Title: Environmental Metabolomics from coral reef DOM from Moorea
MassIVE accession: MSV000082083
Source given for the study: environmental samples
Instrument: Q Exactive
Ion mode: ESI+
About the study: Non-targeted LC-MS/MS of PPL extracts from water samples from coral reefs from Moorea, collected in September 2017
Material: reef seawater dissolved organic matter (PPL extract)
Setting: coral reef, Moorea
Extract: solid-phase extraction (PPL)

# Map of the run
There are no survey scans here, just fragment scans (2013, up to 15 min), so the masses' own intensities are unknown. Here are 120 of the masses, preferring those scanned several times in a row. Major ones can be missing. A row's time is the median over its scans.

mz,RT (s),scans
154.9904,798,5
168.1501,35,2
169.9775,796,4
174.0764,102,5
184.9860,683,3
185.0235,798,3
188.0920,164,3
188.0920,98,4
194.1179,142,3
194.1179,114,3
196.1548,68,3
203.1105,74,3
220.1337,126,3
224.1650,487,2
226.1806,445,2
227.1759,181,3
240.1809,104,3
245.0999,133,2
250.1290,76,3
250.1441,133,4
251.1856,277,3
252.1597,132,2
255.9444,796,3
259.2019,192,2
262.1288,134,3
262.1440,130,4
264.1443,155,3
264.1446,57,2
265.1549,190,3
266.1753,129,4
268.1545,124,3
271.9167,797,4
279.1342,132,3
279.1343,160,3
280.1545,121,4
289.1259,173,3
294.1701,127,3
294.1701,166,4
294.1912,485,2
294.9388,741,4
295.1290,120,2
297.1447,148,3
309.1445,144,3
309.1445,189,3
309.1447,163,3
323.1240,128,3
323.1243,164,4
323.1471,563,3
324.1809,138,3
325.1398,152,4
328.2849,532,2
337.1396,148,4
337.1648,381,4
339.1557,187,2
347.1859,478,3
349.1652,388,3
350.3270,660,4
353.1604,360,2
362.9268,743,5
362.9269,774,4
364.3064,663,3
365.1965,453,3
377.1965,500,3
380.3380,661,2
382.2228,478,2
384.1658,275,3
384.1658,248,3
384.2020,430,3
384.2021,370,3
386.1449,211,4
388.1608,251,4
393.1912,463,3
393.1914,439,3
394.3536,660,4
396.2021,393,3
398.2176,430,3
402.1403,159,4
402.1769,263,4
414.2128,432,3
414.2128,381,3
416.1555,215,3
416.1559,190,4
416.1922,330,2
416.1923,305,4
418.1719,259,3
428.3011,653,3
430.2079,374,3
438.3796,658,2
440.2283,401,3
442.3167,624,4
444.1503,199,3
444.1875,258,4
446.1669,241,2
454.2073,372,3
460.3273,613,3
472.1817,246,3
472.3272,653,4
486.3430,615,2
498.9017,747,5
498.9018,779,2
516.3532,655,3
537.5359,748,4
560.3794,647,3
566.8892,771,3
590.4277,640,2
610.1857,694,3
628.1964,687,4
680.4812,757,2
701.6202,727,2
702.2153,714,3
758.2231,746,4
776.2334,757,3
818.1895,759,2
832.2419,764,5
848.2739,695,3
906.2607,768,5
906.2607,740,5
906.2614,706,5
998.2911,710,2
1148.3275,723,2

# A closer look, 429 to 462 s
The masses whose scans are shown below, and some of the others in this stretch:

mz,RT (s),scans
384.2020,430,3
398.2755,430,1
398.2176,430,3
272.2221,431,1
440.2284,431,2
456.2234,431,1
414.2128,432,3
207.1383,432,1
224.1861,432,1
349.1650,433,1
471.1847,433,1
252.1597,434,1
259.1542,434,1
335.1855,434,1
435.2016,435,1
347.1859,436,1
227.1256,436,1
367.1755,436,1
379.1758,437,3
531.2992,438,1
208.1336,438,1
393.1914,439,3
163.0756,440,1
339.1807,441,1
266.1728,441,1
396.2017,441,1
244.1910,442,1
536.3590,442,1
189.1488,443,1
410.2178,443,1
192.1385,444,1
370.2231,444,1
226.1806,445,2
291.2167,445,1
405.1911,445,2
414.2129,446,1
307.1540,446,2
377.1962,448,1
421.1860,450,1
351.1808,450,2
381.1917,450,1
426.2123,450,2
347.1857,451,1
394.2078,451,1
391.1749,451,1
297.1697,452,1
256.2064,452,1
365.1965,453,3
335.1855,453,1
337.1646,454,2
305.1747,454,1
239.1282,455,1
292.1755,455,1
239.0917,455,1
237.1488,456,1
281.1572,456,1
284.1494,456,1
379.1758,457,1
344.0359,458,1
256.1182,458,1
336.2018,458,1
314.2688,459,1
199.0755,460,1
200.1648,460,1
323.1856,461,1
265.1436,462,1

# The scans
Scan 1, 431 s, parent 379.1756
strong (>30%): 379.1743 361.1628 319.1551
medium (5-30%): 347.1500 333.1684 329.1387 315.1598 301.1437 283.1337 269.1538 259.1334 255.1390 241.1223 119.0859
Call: Likely formula C20H26O7 ([M+H]+, ion C20H27O7+).
Peak formulas, by exact mass: 379.1743 C20H27O7+ precursor | 347.1500 C19H23O6+ | 329.1387 C19H21O5+ | 319.1551 C18H23O5+ | 315.1598 C19H23O4+ | 301.1437 C18H21O4+ | 283.1337 C18H19O3+ | 269.1538 C18H21O2+ | 259.1334 C16H19O3+ | 255.1390 C17H19O2+ | 241.1223 C16H17O2+ | 119.0859 C9H11+

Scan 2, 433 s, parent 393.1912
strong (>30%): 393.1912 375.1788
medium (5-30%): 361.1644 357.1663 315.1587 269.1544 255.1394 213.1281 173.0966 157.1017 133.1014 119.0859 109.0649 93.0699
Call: Likely formula C21H28O7 ([M+H]+, ion C21H29O7+).
Peak formulas, by exact mass: 393.1912 C21H29O7+ precursor | 361.1644 C20H25O6+ | 315.1587 C19H23O4+ | 269.1544 C18H21O2+ | 255.1394 C17H19O2+ | 213.1281 C15H17O+ | 173.0966 C12H13O+ | 157.1017 C12H13+ | 133.1014 C10H13+ | 119.0859 C9H11+ | 109.0649 C7H9O+ | 93.0699 C7H9+
Chance of each structure for C21H28O7 [M+H]+: Picrasin G, COC1=C(C)C2(O)CC(=O)OC3CC4C(C)CC(O)C(=O)C4(C)C(C1=O)C32C: 0.07 | COC1C(=O)C=C(C)C2CC3OC(=O)CC4C(C)C(O)C5(O)OCC34C5C21C: 0.05 | Nothospondin, COC1=C(C)C2CC(=O)OC3CC4C(C)C(O)C(O)C(=O)C4(C)C(C1=O)C32C: 0.03 | other: 0.85

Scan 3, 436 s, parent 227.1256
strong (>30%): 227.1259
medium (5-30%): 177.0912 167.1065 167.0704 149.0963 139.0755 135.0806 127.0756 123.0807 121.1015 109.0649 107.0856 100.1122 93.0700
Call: Ion formula probably C10H20NaO4+.
Peak formulas, by exact mass: 227.1259 C10H20NaO4+ precursor | 167.1065 C10H15O2+ | 149.0963 C10H13O+ | 139.0755 C8H11O2+ | 135.0806 C9H11O+ | 127.0756 C7H11O2+ | 123.0807 C8H11O+ | 121.1015 C9H13+ | 109.0649 C7H9O+ | 107.0856 C8H11+ | 93.0700 C7H9+

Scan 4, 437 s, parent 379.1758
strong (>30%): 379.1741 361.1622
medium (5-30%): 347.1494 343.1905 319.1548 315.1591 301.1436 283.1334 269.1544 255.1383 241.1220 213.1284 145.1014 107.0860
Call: Likely formula C20H26O7 ([M+H]+, ion C20H27O7+).
Peak formulas, by exact mass: 379.1741 C20H27O7+ precursor | 347.1494 C19H23O6+ | 319.1548 C18H23O5+ | 315.1591 C19H23O4+ | 301.1436 C18H21O4+ | 283.1334 C18H19O3+ | 269.1544 C18H21O2+ | 255.1383 C17H19O2+ | 241.1220 C16H17O2+ | 213.1284 C15H17O+ | 145.1014 C11H13+ | 107.0860 C8H11+

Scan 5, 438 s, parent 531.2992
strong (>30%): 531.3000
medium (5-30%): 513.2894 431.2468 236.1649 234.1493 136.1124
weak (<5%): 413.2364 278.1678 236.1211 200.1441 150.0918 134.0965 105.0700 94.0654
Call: Tentative formulas, best first: C30H44ClN2O4+, score 0.15. Mass differences fit H2O to 513.2894. By mass alone: 150.0918 C9H12NO+, 136.1124 C9H14N+, 134.0965 C9H12N+, 105.0700 C8H9+, 94.0654 C6H8N+.

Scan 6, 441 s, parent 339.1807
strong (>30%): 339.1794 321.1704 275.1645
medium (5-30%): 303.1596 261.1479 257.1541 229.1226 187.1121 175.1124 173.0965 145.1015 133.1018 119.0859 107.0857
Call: Likely formula C18H26O6 ([M+H]+, ion C18H27O6+).
Peak formulas, by exact mass: 339.1794 C18H27O6+ precursor | 321.1704 C18H25O5+ | 303.1596 C18H23O4+ | 275.1645 C17H23O3+ | 261.1479 C16H21O3+ | 257.1541 C17H21O2+ | 229.1226 C15H17O2+ | 187.1121 C13H15O+ | 175.1124 C12H15O+ | 173.0965 C12H13O+ | 145.1015 C11H13+ | 133.1018 C10H13+ | 119.0859 C9H11+ | 107.0857 C8H11+

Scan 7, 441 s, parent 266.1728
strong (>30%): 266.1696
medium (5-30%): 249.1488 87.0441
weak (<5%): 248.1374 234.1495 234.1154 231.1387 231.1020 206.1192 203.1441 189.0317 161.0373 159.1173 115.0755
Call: By mass alone: 115.0755 C6H11O2+, 87.0441 C4H7O2+.

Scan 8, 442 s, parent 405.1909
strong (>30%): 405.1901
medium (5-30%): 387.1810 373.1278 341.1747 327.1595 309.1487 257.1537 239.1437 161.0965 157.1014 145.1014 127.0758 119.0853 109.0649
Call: Likely formula C22H28O7 ([M+H]+, ion C22H29O7+). Likely class: Prenol lipids.
Peak formulas, by exact mass: 405.1901 C22H29O7+ precursor | 387.1810 C22H27O6+ | 341.1747 C21H25O4+ | 327.1595 C20H23O4+ | 309.1487 C20H21O3+ | 257.1537 C17H21O2+ | 239.1437 C17H19O+ | 161.0965 C11H13O+ | 157.1014 C12H13+ | 145.1014 C11H13+ | 127.0758 C7H11O2+ | 119.0853 C9H11+ | 109.0649 C7H9O+

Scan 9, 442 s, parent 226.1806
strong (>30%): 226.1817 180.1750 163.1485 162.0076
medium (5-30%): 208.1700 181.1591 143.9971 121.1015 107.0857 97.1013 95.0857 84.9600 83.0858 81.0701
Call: Ion formula probably C13H24NO2+.
Peak formulas, by exact mass: 226.1817 C13H24NO2+ precursor | 208.1700 C13H22NO+ | 181.1591 C12H21O+ | 180.1750 C12H22N+ | 163.1485 C12H19+ | 121.1015 C9H13+ | 107.0857 C8H11+ | 97.1013 C7H13+ | 95.0857 C7H11+ | 83.0858 C6H11+ | 81.0701 C6H9+

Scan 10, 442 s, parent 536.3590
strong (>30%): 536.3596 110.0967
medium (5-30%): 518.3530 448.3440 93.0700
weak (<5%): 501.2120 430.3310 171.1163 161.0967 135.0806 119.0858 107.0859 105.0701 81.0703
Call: The ion is C30H50NO7+.
Peak formulas, by exact mass: 536.3596 C30H50NO7+ precursor | 448.3440 C27H46NO4+ | 430.3310 C27H44NO3+ | 171.1163 C13H15+ | 161.0967 C11H13O+ | 135.0806 C9H11O+ | 119.0858 C9H11+ | 110.0967 C7H12N+ | 107.0859 C8H11+ | 105.0701 C8H9+ | 93.0700 C7H9+ | 81.0703 C6H9+

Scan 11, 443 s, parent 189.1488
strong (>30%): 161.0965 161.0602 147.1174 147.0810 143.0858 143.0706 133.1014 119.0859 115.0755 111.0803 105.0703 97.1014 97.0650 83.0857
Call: Likely formula C10H20O3 ([M+H]+, ion C10H21O3+).

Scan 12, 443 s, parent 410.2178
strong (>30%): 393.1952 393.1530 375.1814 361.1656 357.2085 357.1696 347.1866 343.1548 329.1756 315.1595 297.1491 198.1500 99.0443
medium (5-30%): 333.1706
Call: Appears at about the same time as scan 2, and the two masses fit one molecule, C21H28O7, as [M+H]+ there and [M+NH4]+ here. So this ion is probably C21H32NO7+.
Peak formulas, by exact mass: 375.1814 C21H27O6+ | 361.1656 C20H25O6+ | 357.1696 C21H25O5+ | 347.1866 C20H27O5+ | 343.1548 C20H23O5+ | 333.1706 C19H25O5+ | 329.1756 C20H25O4+ | 315.1595 C19H23O4+ | 297.1491 C19H21O3+ | 198.1500 C11H20NO2+ | 99.0443 C5H7O2+

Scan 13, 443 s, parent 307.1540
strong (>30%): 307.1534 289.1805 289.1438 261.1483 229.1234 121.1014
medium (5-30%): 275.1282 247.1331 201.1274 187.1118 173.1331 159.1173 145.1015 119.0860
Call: Likely formula C17H22O5 ([M+H]+, ion C17H23O5+).
Peak formulas, by exact mass: 307.1534 C17H23O5+ precursor | 289.1438 C17H21O4+ | 275.1282 C16H19O4+ | 261.1483 C16H21O3+ | 247.1331 C15H19O3+ | 229.1234 C15H17O2+ | 201.1274 C14H17O+ | 187.1118 C13H15O+ | 173.1331 C13H17+ | 159.1173 C12H15+ | 145.1015 C11H13+ | 121.1014 C9H13+ | 119.0860 C9H11+

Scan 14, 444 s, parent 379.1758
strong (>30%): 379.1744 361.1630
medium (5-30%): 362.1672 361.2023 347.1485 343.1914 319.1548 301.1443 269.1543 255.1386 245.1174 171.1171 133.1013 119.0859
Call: Likely formula C20H26O7 ([M+H]+, ion C20H27O7+).
Peak formulas, by exact mass: 379.1744 C20H27O7+ precursor | 347.1485 C19H23O6+ | 319.1548 C18H23O5+ | 301.1443 C18H21O4+ | 269.1543 C18H21O2+ | 255.1386 C17H19O2+ | 245.1174 C15H17O3+ | 171.1171 C13H15+ | 133.1013 C10H13+ | 119.0859 C9H11+

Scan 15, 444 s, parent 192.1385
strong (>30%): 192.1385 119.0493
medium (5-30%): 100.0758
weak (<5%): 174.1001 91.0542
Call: [M+H]+ of C12H17NO; best candidate, uncertain: DEET, CCN(CC)C(=O)c1cccc(C)c1. Likely class: Benzene and substituted derivatives.
Peak formulas, by exact mass: 192.1385 C12H18NO+ precursor | 119.0493 C8H7O+ | 100.0758 C5H10NO+
Chance of each structure for C12H17NO [M+H]+: DEET, CCN(CC)C(=O)c1cccc(C)c1: 0.52 | other: 0.48

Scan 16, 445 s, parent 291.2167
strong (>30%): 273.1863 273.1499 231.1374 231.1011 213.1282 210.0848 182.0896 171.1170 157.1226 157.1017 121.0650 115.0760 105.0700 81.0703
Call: Ion formula probably C15H31O5+. A better scan would help confirm this. Some main peaks are unassigned, so the spectrum may be mixed.

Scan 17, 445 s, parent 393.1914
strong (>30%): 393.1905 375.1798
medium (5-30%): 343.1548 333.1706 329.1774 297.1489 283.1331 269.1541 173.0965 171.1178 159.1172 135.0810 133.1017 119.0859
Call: Likely formula C21H28O7 ([M+H]+, ion C21H29O7+).
Peak formulas, by exact mass: 393.1905 C21H29O7+ precursor | 375.1798 C21H27O6+ | 343.1548 C20H23O5+ | 333.1706 C19H25O5+ | 297.1489 C19H21O3+ | 283.1331 C18H19O3+ | 269.1541 C18H21O2+ | 173.0965 C12H13O+ | 171.1178 C13H15+ | 159.1172 C12H15+ | 135.0810 C9H11O+ | 133.1017 C10H13+ | 119.0859 C9H11+
Chance of each structure for C21H28O7 [M+H]+: Picrasin G, COC1=C(C)C2(O)CC(=O)OC3CC4C(C)CC(O)C(=O)C4(C)C(C1=O)C32C: 0.07 | COC1C(=O)C=C(C)C2CC3OC(=O)CC4C(C)C(O)C5(O)OCC34C5C21C: 0.03 | other: 0.90

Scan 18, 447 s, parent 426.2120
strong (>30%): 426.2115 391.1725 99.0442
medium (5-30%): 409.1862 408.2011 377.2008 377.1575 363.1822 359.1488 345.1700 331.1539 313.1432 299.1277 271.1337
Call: The ion is C21H32NO8+.
Peak formulas, by exact mass: 426.2115 C21H32NO8+ precursor | 409.1862 C21H29O8+ | 408.2011 C21H30NO7+ | 363.1822 C20H27O6+ | 359.1488 C20H23O6+ | 345.1700 C20H25O5+ | 331.1539 C19H23O5+ | 313.1432 C19H21O4+ | 299.1277 C18H19O4+ | 99.0442 C5H7O2+

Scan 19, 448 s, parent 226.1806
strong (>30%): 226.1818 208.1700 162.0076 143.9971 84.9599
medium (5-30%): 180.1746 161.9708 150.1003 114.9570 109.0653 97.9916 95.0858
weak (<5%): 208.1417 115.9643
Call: The ion is C13H24NO2+.

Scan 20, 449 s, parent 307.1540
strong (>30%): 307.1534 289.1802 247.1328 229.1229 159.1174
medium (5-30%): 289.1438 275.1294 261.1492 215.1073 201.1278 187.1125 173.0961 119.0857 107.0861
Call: The ion is C17H23O5+.
Peak formulas, by exact mass: 307.1534 C17H23O5+ precursor | 289.1438 C17H21O4+ | 275.1294 C16H19O4+ | 261.1492 C16H21O3+ | 247.1328 C15H19O3+ | 229.1229 C15H17O2+ | 215.1073 C14H15O2+ | 201.1278 C14H17O+ | 187.1125 C13H15O+ | 173.0961 C12H13O+ | 159.1174 C12H15+ | 119.0857 C9H11+ | 107.0861 C8H11+

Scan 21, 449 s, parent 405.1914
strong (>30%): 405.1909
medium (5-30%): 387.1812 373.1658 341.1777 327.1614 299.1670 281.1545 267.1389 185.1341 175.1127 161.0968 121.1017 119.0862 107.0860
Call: Likely formula C22H28O7 ([M+H]+, ion C22H29O7+). Likely class: Prenol lipids.
Peak formulas, by exact mass: 405.1909 C22H29O7+ precursor | 387.1812 C22H27O6+ | 373.1658 C21H25O6+ | 281.1545 C19H21O2+ | 267.1389 C18H19O2+ | 175.1127 C12H15O+ | 161.0968 C11H13O+ | 121.1017 C9H13+ | 119.0862 C9H11+ | 107.0860 C8H11+

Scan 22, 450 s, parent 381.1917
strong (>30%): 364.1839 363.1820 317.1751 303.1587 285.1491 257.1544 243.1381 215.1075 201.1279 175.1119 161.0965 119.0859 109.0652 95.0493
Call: Likely formula C20H28O7 ([M+H]+, ion C20H29O7+).
Peak formulas, by exact mass: 363.1820 C20H27O6+ | 317.1751 C19H25O4+ | 303.1587 C18H23O4+ | 285.1491 C18H21O3+ | 257.1544 C17H21O2+ | 243.1381 C16H19O2+ | 215.1075 C14H15O2+ | 201.1279 C14H17O+ | 175.1119 C12H15O+ | 161.0965 C11H13O+ | 119.0859 C9H11+ | 109.0652 C7H9O+ | 95.0493 C6H7O+

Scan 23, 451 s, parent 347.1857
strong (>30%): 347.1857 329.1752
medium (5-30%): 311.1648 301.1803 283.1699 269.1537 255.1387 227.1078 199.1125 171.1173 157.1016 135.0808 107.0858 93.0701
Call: The ion is C20H27O5+.
Peak formulas, by exact mass: 347.1857 C20H27O5+ precursor | 329.1752 C20H25O4+ | 311.1648 C20H23O3+ | 301.1803 C19H25O3+ | 283.1699 C19H23O2+ | 269.1537 C18H21O2+ | 255.1387 C17H19O2+ | 227.1078 C15H15O2+ | 199.1125 C14H15O+ | 171.1173 C13H15+ | 157.1016 C12H13+ | 135.0808 C9H11O+ | 107.0858 C8H11+ | 93.0701 C7H9+

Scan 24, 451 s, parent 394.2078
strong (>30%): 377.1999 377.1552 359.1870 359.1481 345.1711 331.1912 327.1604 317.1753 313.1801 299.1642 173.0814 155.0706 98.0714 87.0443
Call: The ion is C17H32NO9+. A better scan would help confirm this.

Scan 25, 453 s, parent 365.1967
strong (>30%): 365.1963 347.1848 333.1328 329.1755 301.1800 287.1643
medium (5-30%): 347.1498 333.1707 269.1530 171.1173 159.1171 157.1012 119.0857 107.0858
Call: Likely formula C20H28O6 ([M+H]+, ion C20H29O6+).
Peak formulas, by exact mass: 365.1963 C20H29O6+ precursor | 347.1848 C20H27O5+ | 333.1707 C19H25O5+ | 329.1755 C20H25O4+ | 301.1800 C19H25O3+ | 287.1643 C18H23O3+ | 269.1530 C18H21O2+ | 171.1173 C13H15+ | 159.1171 C12H15+ | 157.1012 C12H13+ | 119.0857 C9H11+ | 107.0858 C8H11+

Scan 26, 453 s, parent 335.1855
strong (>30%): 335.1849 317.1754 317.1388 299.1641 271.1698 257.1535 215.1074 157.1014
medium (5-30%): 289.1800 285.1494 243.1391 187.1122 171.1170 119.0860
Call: The ion is C19H27O5+.
Peak formulas, by exact mass: 335.1849 C19H27O5+ precursor | 317.1754 C19H25O4+ | 299.1641 C19H23O3+ | 289.1800 C18H25O3+ | 285.1494 C18H21O3+ | 271.1698 C18H23O2+ | 257.1535 C17H21O2+ | 243.1391 C16H19O2+ | 215.1074 C14H15O2+ | 187.1122 C13H15O+ | 171.1170 C13H15+ | 157.1014 C12H13+ | 119.0860 C9H11+

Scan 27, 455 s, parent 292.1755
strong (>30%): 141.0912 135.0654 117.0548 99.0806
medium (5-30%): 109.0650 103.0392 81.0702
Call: The ion is C13H26NO6+.
Peak formulas, by exact mass: 141.0912 C8H13O2+ | 135.0654 C5H11O4+ | 117.0548 C5H9O3+ | 109.0650 C7H9O+ | 103.0392 C4H7O3+ | 99.0806 C6H11O+ | 81.0702 C6H9+

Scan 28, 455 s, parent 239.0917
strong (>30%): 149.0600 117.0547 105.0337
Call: Likely formula C12H14O5 ([M+H]+, ion C12H15O5+). Likely class: Benzene and substituted derivatives.
Peak formulas, by exact mass: 149.0600 C9H9O2+ | 117.0547 C5H9O3+ | 105.0337 C7H5O+

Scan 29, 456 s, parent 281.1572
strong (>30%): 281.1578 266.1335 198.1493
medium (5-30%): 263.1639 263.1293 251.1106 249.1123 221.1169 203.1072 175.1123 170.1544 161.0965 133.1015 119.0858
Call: By mass alone: 133.1015 C10H13+, 119.0858 C9H11+.

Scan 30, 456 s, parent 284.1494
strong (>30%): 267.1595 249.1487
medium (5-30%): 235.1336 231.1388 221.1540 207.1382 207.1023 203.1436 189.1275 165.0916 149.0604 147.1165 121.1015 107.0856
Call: By mass alone: 165.0916 C10H13O2+, 147.1165 C11H15+, 121.1015 C9H13+, 107.0856 C8H11+.

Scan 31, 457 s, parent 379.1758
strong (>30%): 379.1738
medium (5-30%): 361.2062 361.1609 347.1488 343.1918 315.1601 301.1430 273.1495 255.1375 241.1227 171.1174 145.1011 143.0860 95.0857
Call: Likely formula C20H26O7 ([M+H]+, ion C20H27O7+).
Peak formulas, by exact mass: 379.1738 C20H27O7+ precursor | 347.1488 C19H23O6+ | 315.1601 C19H23O4+ | 301.1430 C18H21O4+ | 273.1495 C17H21O3+ | 255.1375 C17H19O2+ | 241.1227 C16H17O2+ | 171.1174 C13H15+ | 145.1011 C11H13+ | 143.0860 C11H11+ | 95.0857 C7H11+

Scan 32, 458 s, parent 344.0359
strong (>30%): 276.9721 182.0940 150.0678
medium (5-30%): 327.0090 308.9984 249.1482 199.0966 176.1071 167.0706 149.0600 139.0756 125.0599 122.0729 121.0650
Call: Tentative formulas, best first: C14H15ClNO5S+, score 0.33. Mass differences fit NH3 to 327.0090. By mass alone: 125.0599 C7H9O2+, 121.0650 C8H9O+.

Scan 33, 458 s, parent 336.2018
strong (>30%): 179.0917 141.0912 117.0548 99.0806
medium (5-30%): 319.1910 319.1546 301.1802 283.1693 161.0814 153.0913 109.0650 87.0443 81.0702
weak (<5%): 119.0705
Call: Likely formula C15H26O7 ([M+NH4]+, ion C15H30NO7+).
Peak formulas, by exact mass: 179.0917 C7H15O5+ | 161.0814 C7H13O4+ | 153.0913 C9H13O2+ | 141.0912 C8H13O2+ | 119.0705 C5H11O3+ | 117.0548 C5H9O3+ | 109.0650 C7H9O+ | 99.0806 C6H11O+ | 87.0443 C4H7O2+ | 81.0702 C6H9+

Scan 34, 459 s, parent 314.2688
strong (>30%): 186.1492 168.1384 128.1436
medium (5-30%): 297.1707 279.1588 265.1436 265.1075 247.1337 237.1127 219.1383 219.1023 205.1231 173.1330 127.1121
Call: Likely formula C18H35NO3 ([M+H]+, ion C18H36NO3+).
Peak formulas, by exact mass: 186.1492 C10H20NO2+ | 168.1384 C10H18NO+ | 128.1436 C8H18N+ | 127.1121 C8H15O+

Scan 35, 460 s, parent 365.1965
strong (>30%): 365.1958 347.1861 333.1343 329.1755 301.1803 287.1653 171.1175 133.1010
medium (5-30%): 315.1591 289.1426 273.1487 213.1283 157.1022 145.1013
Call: Likely formula C20H28O6 ([M+H]+, ion C20H29O6+).
Peak formulas, by exact mass: 365.1958 C20H29O6+ precursor | 347.1861 C20H27O5+ | 329.1755 C20H25O4+ | 315.1591 C19H23O4+ | 301.1803 C19H25O3+ | 287.1653 C18H23O3+ | 273.1487 C17H21O3+ | 213.1283 C15H17O+ | 171.1175 C13H15+ | 157.1022 C12H13+ | 145.1013 C11H13+ | 133.1010 C10H13+

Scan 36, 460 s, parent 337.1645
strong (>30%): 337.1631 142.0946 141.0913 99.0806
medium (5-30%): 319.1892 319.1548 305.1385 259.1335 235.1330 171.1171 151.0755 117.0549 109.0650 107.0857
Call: Ion formula probably C18H25O6+.
Peak formulas, by exact mass: 337.1631 C18H25O6+ precursor | 319.1548 C18H23O5+ | 305.1385 C17H21O5+ | 259.1335 C16H19O3+ | 235.1330 C14H19O3+ | 171.1171 C13H15+ | 151.0755 C9H11O2+ | 141.0913 C8H13O2+ | 117.0549 C5H9O3+ | 109.0650 C7H9O+ | 107.0857 C8H11+ | 99.0806 C6H11O+

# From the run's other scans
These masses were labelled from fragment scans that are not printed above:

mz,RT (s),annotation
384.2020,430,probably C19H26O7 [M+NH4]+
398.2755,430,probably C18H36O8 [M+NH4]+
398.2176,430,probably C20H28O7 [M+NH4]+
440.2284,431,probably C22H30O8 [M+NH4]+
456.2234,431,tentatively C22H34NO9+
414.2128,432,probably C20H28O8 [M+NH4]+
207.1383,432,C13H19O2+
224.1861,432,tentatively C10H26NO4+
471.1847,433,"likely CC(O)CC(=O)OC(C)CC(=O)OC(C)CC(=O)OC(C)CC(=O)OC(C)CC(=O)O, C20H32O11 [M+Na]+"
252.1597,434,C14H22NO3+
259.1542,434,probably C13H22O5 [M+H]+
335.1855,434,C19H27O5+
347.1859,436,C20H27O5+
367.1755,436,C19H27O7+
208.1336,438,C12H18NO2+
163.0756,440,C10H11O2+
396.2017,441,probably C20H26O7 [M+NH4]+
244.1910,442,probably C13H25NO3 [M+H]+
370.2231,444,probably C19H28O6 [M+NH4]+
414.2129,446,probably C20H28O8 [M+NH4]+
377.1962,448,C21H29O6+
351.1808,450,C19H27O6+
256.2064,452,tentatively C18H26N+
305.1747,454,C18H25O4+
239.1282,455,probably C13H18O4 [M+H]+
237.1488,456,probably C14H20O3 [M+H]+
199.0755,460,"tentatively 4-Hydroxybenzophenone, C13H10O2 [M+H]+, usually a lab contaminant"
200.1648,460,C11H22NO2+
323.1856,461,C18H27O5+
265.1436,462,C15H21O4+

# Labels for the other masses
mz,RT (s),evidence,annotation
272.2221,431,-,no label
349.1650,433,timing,probably [M+H-H2O]+ of the molecule that gives 384.2020 (C19H26O7)
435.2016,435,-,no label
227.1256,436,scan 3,tentatively C10H20NaO4+
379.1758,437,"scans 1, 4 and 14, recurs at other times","probably C20H26O7 [M+H]+ (perhaps background, or a peak's tail)"
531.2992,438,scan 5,no label
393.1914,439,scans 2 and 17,probably C21H28O7 [M+H]+
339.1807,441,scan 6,probably C18H26O6 [M+H]+
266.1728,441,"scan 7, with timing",probably [M+Na]+ of the molecule that gives 244.1910 (C13H25NO3)
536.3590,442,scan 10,C30H50NO7+
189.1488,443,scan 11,probably C10H20O3 [M+H]+
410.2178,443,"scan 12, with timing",probably [M+NH4]+ of the molecule that gives 393.1914 (C21H28O7)
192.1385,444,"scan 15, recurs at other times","tentatively DEET, C12H17NO [M+H]+ (perhaps background, or a peak's tail)"
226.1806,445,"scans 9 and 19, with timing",probably [M+H-H2O]+ of the molecule that gives 244.1910 (C13H25NO3)
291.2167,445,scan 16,tentatively C15H31O5+ (the spectrum may be mixed)
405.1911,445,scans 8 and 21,probably C22H28O7 [M+H]+
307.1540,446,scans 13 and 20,probably C17H22O5 [M+H]+
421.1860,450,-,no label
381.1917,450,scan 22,probably C20H28O7 [M+H]+
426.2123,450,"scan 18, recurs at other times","C21H32NO8+ (perhaps background, or a peak's tail)"
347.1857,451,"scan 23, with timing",probably [M+H-H2O]+ of the molecule that gives 365.1965 (C20H28O6)
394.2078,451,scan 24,probably C17H32NO9+
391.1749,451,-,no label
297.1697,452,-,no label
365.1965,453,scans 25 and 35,probably C20H28O6 [M+H]+
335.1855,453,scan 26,C19H27O5+
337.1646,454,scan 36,tentatively C18H25O6+
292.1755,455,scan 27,C13H26NO6+
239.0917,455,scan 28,probably C12H14O5 [M+H]+
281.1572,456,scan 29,no label
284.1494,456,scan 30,no label
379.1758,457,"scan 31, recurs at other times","probably C20H26O7 [M+H]+ (perhaps background, or a peak's tail)"
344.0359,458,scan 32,no label
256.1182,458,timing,probably [M+NH4]+ of the molecule that gives 239.0917 (C12H14O5)
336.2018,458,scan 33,probably C15H26O7 [M+NH4]+
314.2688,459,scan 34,probably C18H35NO3 [M+H]+

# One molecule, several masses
- At 430 s, 2 masses probably come from one molecule, C19H26O7: 384.2020 [M+NH4]+ and 349.1650 [M+H-H2O]+.
- At 439 s, 2 masses probably come from one molecule, C21H28O7: 393.1914 [M+H]+ and 410.2178 [M+NH4]+.
- At 442 s, 3 masses probably come from one molecule, C13H25NO3: 244.1910 [M+H]+, 266.1728 [M+Na]+ and 226.1806 [M+H-H2O]+.
- At 453 s, 2 masses probably come from one molecule, C20H28O6: 365.1965 [M+H]+ and 347.1857 [M+H-H2O]+.
- At 455 s, 2 masses probably come from one molecule, C12H14O5: 239.0917 [M+H]+ and 256.1182 [M+NH4]+.